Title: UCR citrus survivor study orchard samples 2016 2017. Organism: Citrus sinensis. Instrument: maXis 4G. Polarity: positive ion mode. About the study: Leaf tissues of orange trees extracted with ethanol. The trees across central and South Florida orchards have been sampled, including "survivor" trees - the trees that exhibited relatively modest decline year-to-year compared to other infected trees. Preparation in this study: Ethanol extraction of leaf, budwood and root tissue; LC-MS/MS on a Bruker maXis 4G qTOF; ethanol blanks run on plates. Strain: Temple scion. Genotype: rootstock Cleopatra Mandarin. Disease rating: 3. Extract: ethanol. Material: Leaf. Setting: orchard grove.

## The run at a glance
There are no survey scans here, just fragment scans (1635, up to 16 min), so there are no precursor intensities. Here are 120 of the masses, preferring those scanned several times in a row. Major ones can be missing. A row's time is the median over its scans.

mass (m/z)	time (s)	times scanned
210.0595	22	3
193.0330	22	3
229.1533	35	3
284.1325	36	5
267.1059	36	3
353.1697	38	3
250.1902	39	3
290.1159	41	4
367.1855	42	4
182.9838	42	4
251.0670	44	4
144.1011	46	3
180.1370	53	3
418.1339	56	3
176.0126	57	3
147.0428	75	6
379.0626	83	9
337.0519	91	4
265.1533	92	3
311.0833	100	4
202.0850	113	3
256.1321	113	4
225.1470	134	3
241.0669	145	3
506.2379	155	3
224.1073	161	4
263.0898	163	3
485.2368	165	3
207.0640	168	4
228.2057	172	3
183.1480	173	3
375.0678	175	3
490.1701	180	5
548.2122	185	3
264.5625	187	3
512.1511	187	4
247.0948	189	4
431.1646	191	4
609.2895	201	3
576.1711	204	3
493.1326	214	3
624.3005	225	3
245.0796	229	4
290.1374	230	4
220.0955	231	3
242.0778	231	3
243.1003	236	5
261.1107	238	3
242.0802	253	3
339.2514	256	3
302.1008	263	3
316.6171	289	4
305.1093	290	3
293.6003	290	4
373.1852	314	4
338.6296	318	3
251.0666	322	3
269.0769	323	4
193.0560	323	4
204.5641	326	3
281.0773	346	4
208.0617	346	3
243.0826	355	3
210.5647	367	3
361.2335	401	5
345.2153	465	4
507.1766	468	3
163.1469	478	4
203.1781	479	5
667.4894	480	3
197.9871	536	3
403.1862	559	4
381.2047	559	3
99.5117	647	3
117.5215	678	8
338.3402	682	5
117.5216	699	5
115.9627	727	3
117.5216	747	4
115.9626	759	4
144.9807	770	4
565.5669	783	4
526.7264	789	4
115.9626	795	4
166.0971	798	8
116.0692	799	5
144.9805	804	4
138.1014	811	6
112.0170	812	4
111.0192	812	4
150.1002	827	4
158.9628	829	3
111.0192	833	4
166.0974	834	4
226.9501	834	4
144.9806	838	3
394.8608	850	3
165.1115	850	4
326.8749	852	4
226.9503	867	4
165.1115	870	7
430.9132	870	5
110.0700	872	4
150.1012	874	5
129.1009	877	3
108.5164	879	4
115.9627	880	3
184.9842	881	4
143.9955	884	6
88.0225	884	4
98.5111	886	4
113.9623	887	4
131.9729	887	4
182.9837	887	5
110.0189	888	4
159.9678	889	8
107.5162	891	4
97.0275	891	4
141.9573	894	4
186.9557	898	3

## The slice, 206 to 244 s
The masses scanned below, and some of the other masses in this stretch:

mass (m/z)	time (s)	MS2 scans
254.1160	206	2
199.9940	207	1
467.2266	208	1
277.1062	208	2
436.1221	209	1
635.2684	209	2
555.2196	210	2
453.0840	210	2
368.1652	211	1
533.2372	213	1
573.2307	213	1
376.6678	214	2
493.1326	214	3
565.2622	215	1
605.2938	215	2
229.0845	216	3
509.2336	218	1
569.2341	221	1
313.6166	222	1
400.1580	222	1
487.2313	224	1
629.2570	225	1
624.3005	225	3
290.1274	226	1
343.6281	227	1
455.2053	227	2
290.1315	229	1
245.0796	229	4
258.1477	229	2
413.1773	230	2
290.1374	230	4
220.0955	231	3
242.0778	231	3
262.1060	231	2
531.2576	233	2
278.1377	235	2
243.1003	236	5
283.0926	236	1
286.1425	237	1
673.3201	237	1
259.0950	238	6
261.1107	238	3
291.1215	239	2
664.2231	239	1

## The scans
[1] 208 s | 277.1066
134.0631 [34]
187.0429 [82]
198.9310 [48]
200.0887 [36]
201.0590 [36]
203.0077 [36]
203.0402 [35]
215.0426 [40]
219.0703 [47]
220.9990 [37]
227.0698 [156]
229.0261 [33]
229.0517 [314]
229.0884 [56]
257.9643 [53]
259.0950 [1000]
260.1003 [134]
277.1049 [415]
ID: C15H17O5+; most likely C15H16O5 as [M+H]+. No structure assigned. A better scan would help confirm this.
Peak formulas, by exact mass:
277.1049 C15H17O5+ (precursor)
259.0950 C15H15O4+ (H2O lost)
227.0698 C14H11O3+

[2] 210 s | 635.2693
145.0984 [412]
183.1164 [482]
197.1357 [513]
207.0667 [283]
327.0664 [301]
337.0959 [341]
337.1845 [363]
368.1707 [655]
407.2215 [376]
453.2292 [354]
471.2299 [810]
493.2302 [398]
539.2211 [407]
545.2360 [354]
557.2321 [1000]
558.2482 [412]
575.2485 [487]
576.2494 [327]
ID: Tentative composition C32H43O13+.
Peak formulas, by exact mass:
575.2485 C30H39O11+ (C2H4O2 lost)
557.2321 C30H37O10+ (C2H6O3 lost)
545.2360 C29H37O10+ (C3H6O3 lost)
539.2211 C30H35O9+
453.2292 C20H37O11+ (C12H6O2 lost)
337.1845 C15H29O8+
327.0664 C14H15O9+
183.1164 C14H15+

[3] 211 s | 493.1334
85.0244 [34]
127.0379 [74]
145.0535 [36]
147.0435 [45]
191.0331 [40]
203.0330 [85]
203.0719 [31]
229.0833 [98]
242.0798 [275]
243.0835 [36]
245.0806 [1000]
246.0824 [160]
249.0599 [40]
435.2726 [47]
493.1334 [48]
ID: Tentative composition C23H25O12+.
Peak formulas, by exact mass:
493.1334 C23H25O12+ (precursor)
249.0599 C9H13O8+
245.0806 C14H13O4+
229.0833 C14H13O3+
203.0330 C11H7O4+
191.0331 C10H7O4+
147.0435 C9H7O2+
127.0379 C6H7O3+

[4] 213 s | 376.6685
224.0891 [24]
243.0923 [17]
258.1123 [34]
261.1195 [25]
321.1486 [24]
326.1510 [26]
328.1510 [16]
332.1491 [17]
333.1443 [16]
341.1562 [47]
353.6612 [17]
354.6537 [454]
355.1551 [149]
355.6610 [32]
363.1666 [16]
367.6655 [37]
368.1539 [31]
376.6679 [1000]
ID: Likely inorganic or metal-containing ion. A better scan would help confirm this.

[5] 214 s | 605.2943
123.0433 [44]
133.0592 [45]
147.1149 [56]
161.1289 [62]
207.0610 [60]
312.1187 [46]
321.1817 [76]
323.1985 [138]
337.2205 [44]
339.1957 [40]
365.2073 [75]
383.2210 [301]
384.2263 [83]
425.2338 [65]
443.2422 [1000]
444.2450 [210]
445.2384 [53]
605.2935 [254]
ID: C32H45O11+; most likely C32H44O11 as [M+H]+. No structure assigned.
Peak formulas, by exact mass:
605.2935 C32H45O11+ (precursor)
445.2384 C22H37O9+ (C10H8O2 lost)
443.2422 C26H35O6+ (C6H10O5 lost)
425.2338 C19H37O10+ (C13H8O lost)
383.2210 C24H31O4+
365.2073 C24H29O3+
339.1957 C22H27O3+
337.2205 C16H33O7+
323.1985 C22H27O2+
321.1817 C22H25O2+
147.1149 C11H15+
123.0433 C7H7O2+
Ranked candidates for C32H44O11 [M+H]+:
CC(=O)OC1C(c2ccc(=O)oc2)C2(C)CCC3C(CCC4CC(OC5OC(CO)C(O)C(O)C5O)CCC43C)C23OC13 (0.23)
CC(=O)OC1CC2(O)C3CCC4=CC(OC5OC(CO)C(O)C(O)C5O)CCC4(C)C3CCC2(C)C1c1ccc(=O)oc1 (0.07)
none of these (0.70)

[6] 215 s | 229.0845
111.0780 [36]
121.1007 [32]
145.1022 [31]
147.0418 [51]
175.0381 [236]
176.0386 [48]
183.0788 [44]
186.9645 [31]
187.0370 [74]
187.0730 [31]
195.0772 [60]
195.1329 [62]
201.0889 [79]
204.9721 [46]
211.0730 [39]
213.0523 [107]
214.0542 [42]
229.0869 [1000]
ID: Neutral losses: H2O to 211.0730, CO to 201.0889, C3H6 to 187.0370, CH2O2 to 183.0788. Ranked ion formulas (unconfirmed): C14H13O3+ 0.88. If right, neutral C14H12O3, [M+H]+. Assuming C14H13O3+: assigned ions: 213.0523 C13H9O3+, 211.0730 C14H11O2+, 201.0889 C13H13O2+, 187.0730 C12H11O2+, 187.0370 C11H7O3+, 183.0788 C13H11O+, 175.0381 C10H7O3+, 147.0418 C9H7O2+.

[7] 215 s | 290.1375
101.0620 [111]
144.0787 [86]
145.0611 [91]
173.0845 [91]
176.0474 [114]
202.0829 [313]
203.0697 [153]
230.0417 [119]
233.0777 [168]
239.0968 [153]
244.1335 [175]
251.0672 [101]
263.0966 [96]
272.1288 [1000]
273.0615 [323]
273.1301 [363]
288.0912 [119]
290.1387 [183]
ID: Tentative composition C16H20NO4+.

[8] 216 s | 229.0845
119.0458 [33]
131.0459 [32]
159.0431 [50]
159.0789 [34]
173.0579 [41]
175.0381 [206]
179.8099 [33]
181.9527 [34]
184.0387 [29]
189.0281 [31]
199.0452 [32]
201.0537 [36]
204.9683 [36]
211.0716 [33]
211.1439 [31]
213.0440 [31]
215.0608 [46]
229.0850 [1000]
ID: Tentative composition C14H13O3+.

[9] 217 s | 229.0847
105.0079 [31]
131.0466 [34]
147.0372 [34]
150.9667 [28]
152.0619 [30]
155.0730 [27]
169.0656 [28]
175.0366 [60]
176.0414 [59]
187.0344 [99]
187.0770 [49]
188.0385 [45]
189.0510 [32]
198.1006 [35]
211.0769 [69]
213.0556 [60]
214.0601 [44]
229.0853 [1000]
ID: Tentative composition C14H13O3+.

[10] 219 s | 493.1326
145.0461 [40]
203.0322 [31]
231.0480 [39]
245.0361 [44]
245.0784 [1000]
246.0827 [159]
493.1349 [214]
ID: Tentative composition C23H25O12+.
Peak formulas, by exact mass:
493.1349 C23H25O12+ (precursor)
245.0784 C14H13O4+

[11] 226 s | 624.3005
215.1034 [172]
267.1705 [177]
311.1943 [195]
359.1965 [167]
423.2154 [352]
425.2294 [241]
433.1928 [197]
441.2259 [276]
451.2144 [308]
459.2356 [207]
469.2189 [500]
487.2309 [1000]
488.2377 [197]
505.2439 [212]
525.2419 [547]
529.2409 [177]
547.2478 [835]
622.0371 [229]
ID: Tentative composition C31H46NO12+.
Peak formulas, by exact mass:
547.2478 C29H39O10+ (C2H7NO2 lost)
529.2409 C29H37O9+
525.2419 C30H37O8+
488.2377 C30H34NO5+
487.2309 C27H35O8+ (C4H11NO4 lost)
459.2356 C26H35O7+ (C5H11NO5 lost)
451.2144 C20H35O11+ (C11H11NO lost)
425.2294 C26H33O5+ (C5H13NO7 lost)
267.1705 C19H23O+
215.1034 C14H15O2+

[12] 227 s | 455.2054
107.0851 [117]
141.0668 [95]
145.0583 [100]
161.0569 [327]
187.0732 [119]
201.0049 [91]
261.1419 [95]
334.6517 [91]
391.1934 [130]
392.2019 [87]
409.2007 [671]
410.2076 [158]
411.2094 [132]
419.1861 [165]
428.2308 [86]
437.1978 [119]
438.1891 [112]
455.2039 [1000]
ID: Tentative composition C26H31O7+.

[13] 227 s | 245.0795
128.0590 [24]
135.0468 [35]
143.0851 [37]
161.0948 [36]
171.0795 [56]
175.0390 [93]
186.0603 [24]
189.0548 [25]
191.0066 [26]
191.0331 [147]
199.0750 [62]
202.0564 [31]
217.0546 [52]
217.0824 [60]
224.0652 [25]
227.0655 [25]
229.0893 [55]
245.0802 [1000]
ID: Tentative composition C14H13O4+.

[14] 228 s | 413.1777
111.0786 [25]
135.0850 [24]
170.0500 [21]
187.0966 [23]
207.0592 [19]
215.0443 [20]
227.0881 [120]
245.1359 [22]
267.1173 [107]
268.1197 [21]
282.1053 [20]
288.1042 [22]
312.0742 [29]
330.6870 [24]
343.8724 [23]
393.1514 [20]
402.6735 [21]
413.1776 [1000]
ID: Tentative composition C20H29O9+. A better scan would help confirm this.

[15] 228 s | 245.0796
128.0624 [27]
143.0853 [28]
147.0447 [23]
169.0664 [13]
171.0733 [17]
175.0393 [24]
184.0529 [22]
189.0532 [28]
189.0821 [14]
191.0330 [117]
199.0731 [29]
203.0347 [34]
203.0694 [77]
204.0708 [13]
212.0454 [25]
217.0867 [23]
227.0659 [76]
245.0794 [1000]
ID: C14H13O4+; most likely C14H12O4 as [M+H]+. No structure assigned. A better scan would help confirm this.
Peak formulas, by exact mass:
245.0794 C14H13O4+ (precursor)
203.0694 C12H11O3+ (C2H2O lost)
199.0731 C13H11O2+ (CH2O2 lost)
191.0330 C10H7O4+ (C4H6 lost)
189.0532 C11H9O3+ (C3H4O lost)
175.0393 C10H7O3+ (C4H6O lost)
143.0853 C11H11+ (C3H2O4 lost)

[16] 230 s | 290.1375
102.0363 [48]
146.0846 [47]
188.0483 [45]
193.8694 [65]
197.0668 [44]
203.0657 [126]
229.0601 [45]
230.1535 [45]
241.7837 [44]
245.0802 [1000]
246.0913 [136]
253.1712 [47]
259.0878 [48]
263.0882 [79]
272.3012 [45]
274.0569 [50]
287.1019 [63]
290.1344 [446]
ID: Tentative composition C16H20NO4+. A better scan would help confirm this.
Peak formulas, by exact mass:
290.1344 C16H20NO4+ (precursor)
245.0802 C14H13O4+ (C2H7N lost)

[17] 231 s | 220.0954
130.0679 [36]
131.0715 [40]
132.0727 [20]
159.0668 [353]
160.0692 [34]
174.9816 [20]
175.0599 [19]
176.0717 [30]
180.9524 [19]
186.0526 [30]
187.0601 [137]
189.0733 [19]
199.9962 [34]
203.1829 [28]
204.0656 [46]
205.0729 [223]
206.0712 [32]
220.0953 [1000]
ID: Ion formula C12H14NO3+; adduct and structure open. A better scan would help confirm this.
Peak formulas, by exact mass:
220.0953 C12H14NO3+ (precursor)
204.0656 C11H10NO3+ (CH4 lost)
186.0526 C11H8NO2+

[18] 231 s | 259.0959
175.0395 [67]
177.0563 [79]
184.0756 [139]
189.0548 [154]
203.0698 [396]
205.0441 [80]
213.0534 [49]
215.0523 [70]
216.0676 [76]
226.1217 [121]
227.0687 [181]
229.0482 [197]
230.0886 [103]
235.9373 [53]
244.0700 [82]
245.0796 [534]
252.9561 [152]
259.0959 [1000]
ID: Tentative composition C15H15O4+.
Peak formulas, by exact mass:
259.0959 C15H15O4+ (precursor)
245.0796 C14H13O4+ (CH2 lost)
229.0482 C13H9O4+ (C2H6 lost)
227.0687 C14H11O3+ (CH4O lost)
213.0534 C13H9O3+ (C2H6O lost)
203.0698 C12H11O3+ (C3H4O lost)
189.0548 C11H9O3+ (C4H6O lost)

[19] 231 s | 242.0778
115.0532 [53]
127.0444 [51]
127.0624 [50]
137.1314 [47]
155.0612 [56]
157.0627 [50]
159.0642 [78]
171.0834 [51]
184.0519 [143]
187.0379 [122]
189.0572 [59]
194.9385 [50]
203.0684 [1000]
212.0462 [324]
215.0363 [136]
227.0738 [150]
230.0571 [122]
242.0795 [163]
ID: Tentative composition C12H13NNaO3+. A better scan would help confirm this.
Peak formulas, by exact mass:
242.0795 C12H13NNaO3+ (precursor)
203.0684 C12H11O3+ (H2NNa lost)
187.0379 C11H7O3+
115.0532 C9H7+ (C3H6NNaO3 lost)

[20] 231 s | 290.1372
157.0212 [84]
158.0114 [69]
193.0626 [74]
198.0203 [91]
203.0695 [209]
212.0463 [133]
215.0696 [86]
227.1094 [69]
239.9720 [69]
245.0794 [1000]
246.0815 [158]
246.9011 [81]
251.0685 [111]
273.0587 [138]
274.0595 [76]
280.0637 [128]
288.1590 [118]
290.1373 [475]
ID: Tentative composition C16H20NO4+.
Peak formulas, by exact mass:
290.1373 C16H20NO4+ (precursor)
245.0794 C14H13O4+ (C2H7N lost)
215.0696 C13H11O3+ (C3H9NO lost)
203.0695 C12H11O3+ (C4H9NO lost)
193.0626 C14H9O+

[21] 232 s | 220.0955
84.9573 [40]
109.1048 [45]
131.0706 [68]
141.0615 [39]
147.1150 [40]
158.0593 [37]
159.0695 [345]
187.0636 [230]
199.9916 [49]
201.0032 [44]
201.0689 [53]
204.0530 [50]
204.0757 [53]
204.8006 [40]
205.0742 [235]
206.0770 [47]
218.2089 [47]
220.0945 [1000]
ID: Tentative composition C12H14NO3+.

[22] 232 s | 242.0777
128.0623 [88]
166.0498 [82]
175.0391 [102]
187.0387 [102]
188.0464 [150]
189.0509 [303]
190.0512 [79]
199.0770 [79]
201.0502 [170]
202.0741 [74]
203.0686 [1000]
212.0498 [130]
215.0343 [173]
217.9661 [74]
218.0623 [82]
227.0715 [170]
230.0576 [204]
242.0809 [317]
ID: Tentative composition C12H13NNaO3+. A better scan would help confirm this.
Peak formulas, by exact mass:
203.0686 C12H11O3+ (H2NNa lost)
201.0502 C10H10NaO3+ (C2H3N lost)
189.0509 C9H10NaO3+ (C3H3N lost)
187.0387 C11H7O3+
175.0391 C10H7O3+ (C2H6NNa lost)
166.0498 C8H8NO3+ (C4H5Na lost)

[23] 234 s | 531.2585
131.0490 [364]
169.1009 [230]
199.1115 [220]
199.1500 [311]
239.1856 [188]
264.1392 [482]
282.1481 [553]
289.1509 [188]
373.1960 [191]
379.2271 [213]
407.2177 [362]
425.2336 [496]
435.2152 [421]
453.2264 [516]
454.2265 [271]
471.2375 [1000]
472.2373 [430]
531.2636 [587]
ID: Neutral losses: C2H4O2 to 471.2375. By mass alone: 169.1009 C13H13+.

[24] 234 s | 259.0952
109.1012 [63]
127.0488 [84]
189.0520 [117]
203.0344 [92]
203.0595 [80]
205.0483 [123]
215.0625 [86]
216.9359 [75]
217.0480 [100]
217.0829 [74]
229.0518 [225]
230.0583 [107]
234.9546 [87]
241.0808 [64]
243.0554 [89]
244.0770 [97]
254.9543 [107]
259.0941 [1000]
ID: Tentative composition C15H15O4+.

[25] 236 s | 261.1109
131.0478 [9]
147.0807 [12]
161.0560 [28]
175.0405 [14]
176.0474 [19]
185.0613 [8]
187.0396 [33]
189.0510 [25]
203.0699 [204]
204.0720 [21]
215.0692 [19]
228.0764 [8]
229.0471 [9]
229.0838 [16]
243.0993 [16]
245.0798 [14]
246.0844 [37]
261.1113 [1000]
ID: Ion formula C15H17O4+; adduct and structure open. A better scan would help confirm this.
Peak formulas, by exact mass:
261.1113 C15H17O4+ (precursor)
245.0798 C14H13O4+ (CH4 lost)
243.0993 C15H15O3+ (H2O lost)
229.0838 C14H13O3+ (CH4O lost)
215.0692 C13H11O3+ (C2H6O lost)
203.0699 C12H11O3+ (C3H6O lost)
147.0807 C10H11O+ (C5H6O3 lost)
131.0478 C9H7O+ (C6H10O3 lost)

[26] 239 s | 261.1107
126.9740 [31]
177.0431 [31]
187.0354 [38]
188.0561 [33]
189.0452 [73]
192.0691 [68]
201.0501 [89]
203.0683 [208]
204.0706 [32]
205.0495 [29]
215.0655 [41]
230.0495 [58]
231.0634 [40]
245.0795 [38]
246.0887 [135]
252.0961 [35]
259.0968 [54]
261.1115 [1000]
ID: Ion formula C15H17O4+; adduct and structure open. A better scan would help confirm this.

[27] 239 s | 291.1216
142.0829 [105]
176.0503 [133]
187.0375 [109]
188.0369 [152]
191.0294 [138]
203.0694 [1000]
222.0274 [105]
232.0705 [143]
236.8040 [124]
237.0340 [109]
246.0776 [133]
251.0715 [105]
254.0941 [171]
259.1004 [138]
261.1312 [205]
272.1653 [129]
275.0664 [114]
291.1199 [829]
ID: Tentative composition C16H19O5+. A better scan would help confirm this.

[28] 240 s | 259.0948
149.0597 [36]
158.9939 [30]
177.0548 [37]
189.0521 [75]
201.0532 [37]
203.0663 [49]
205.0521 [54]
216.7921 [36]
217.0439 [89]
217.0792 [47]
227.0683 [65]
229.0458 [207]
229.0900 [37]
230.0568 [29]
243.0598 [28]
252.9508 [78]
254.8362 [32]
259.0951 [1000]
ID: Tentative composition C15H15O4+.

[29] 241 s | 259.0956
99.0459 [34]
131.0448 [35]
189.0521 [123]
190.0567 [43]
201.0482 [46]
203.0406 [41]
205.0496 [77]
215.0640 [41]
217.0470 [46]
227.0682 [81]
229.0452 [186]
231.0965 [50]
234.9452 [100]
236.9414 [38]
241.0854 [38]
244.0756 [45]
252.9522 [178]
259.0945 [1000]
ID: Tentative composition C15H15O4+.

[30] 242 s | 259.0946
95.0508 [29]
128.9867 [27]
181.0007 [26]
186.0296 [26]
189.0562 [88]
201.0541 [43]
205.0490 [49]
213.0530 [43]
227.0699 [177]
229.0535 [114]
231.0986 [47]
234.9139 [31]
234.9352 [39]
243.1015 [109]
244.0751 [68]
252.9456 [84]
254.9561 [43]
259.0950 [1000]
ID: Ion formula C15H15O4+; adduct and structure open. A better scan would help confirm this.

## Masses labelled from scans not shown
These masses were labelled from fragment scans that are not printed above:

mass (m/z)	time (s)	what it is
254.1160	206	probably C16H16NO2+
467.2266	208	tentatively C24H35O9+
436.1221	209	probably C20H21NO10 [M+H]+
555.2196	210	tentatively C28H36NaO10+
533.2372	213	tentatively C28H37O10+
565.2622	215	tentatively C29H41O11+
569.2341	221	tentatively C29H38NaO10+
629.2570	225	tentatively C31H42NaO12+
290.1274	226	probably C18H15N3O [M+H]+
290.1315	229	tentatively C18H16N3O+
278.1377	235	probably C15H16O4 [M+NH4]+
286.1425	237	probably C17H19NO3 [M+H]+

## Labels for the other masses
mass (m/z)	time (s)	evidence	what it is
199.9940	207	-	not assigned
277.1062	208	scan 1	probably C15H16O5 [M+H]+
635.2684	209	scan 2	tentatively C32H43O13+
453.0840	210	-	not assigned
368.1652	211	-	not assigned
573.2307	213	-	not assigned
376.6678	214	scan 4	probably an inorganic or metal-containing ion
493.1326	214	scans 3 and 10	tentatively C23H25O12+
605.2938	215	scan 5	probably C32H44O11 [M+H]+
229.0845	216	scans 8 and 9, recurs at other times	tentatively C14H13O3+ (perhaps background, or a peak's tail)
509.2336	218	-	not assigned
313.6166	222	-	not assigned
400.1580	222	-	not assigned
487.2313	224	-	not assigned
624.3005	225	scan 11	tentatively C31H46NO12+
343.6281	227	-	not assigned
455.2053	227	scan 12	tentatively C26H31O7+
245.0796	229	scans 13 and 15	probably C14H12O4 [M+H]+
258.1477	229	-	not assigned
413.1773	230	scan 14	tentatively C20H29O9+
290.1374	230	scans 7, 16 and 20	tentatively C16H20NO4+
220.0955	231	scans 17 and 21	probably C12H14NO3+
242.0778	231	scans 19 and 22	tentatively C12H13NNaO3+
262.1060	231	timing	probably [M+NH4]+ of the molecule that gives 245.0796 (C14H12O4)
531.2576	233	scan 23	not assigned
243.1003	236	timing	probably [M+H-H2O]+ of the molecule that gives 278.1377 (C15H16O4)
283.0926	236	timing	probably [M+Na]+ of the molecule that gives 278.1377 (C15H16O4)
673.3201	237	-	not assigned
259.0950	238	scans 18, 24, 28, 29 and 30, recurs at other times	tentatively C15H15O4+ (perhaps background, or a peak's tail)
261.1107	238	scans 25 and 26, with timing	probably [M+H]+ of the molecule that gives 278.1377 (C15H16O4)
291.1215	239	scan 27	tentatively C16H19O5+
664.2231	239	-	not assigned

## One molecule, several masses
- At 229 s, 2 masses probably come from one molecule, C14H12O4: 245.0796 [M+H]+ and 262.1060 [M+NH4]+.
- At 235 s, 4 masses probably come from one molecule, C15H16O4: 278.1377 [M+NH4]+, 261.1107 [M+H]+, 283.0926 [M+Na]+ and 243.1003 [M+H-H2O]+.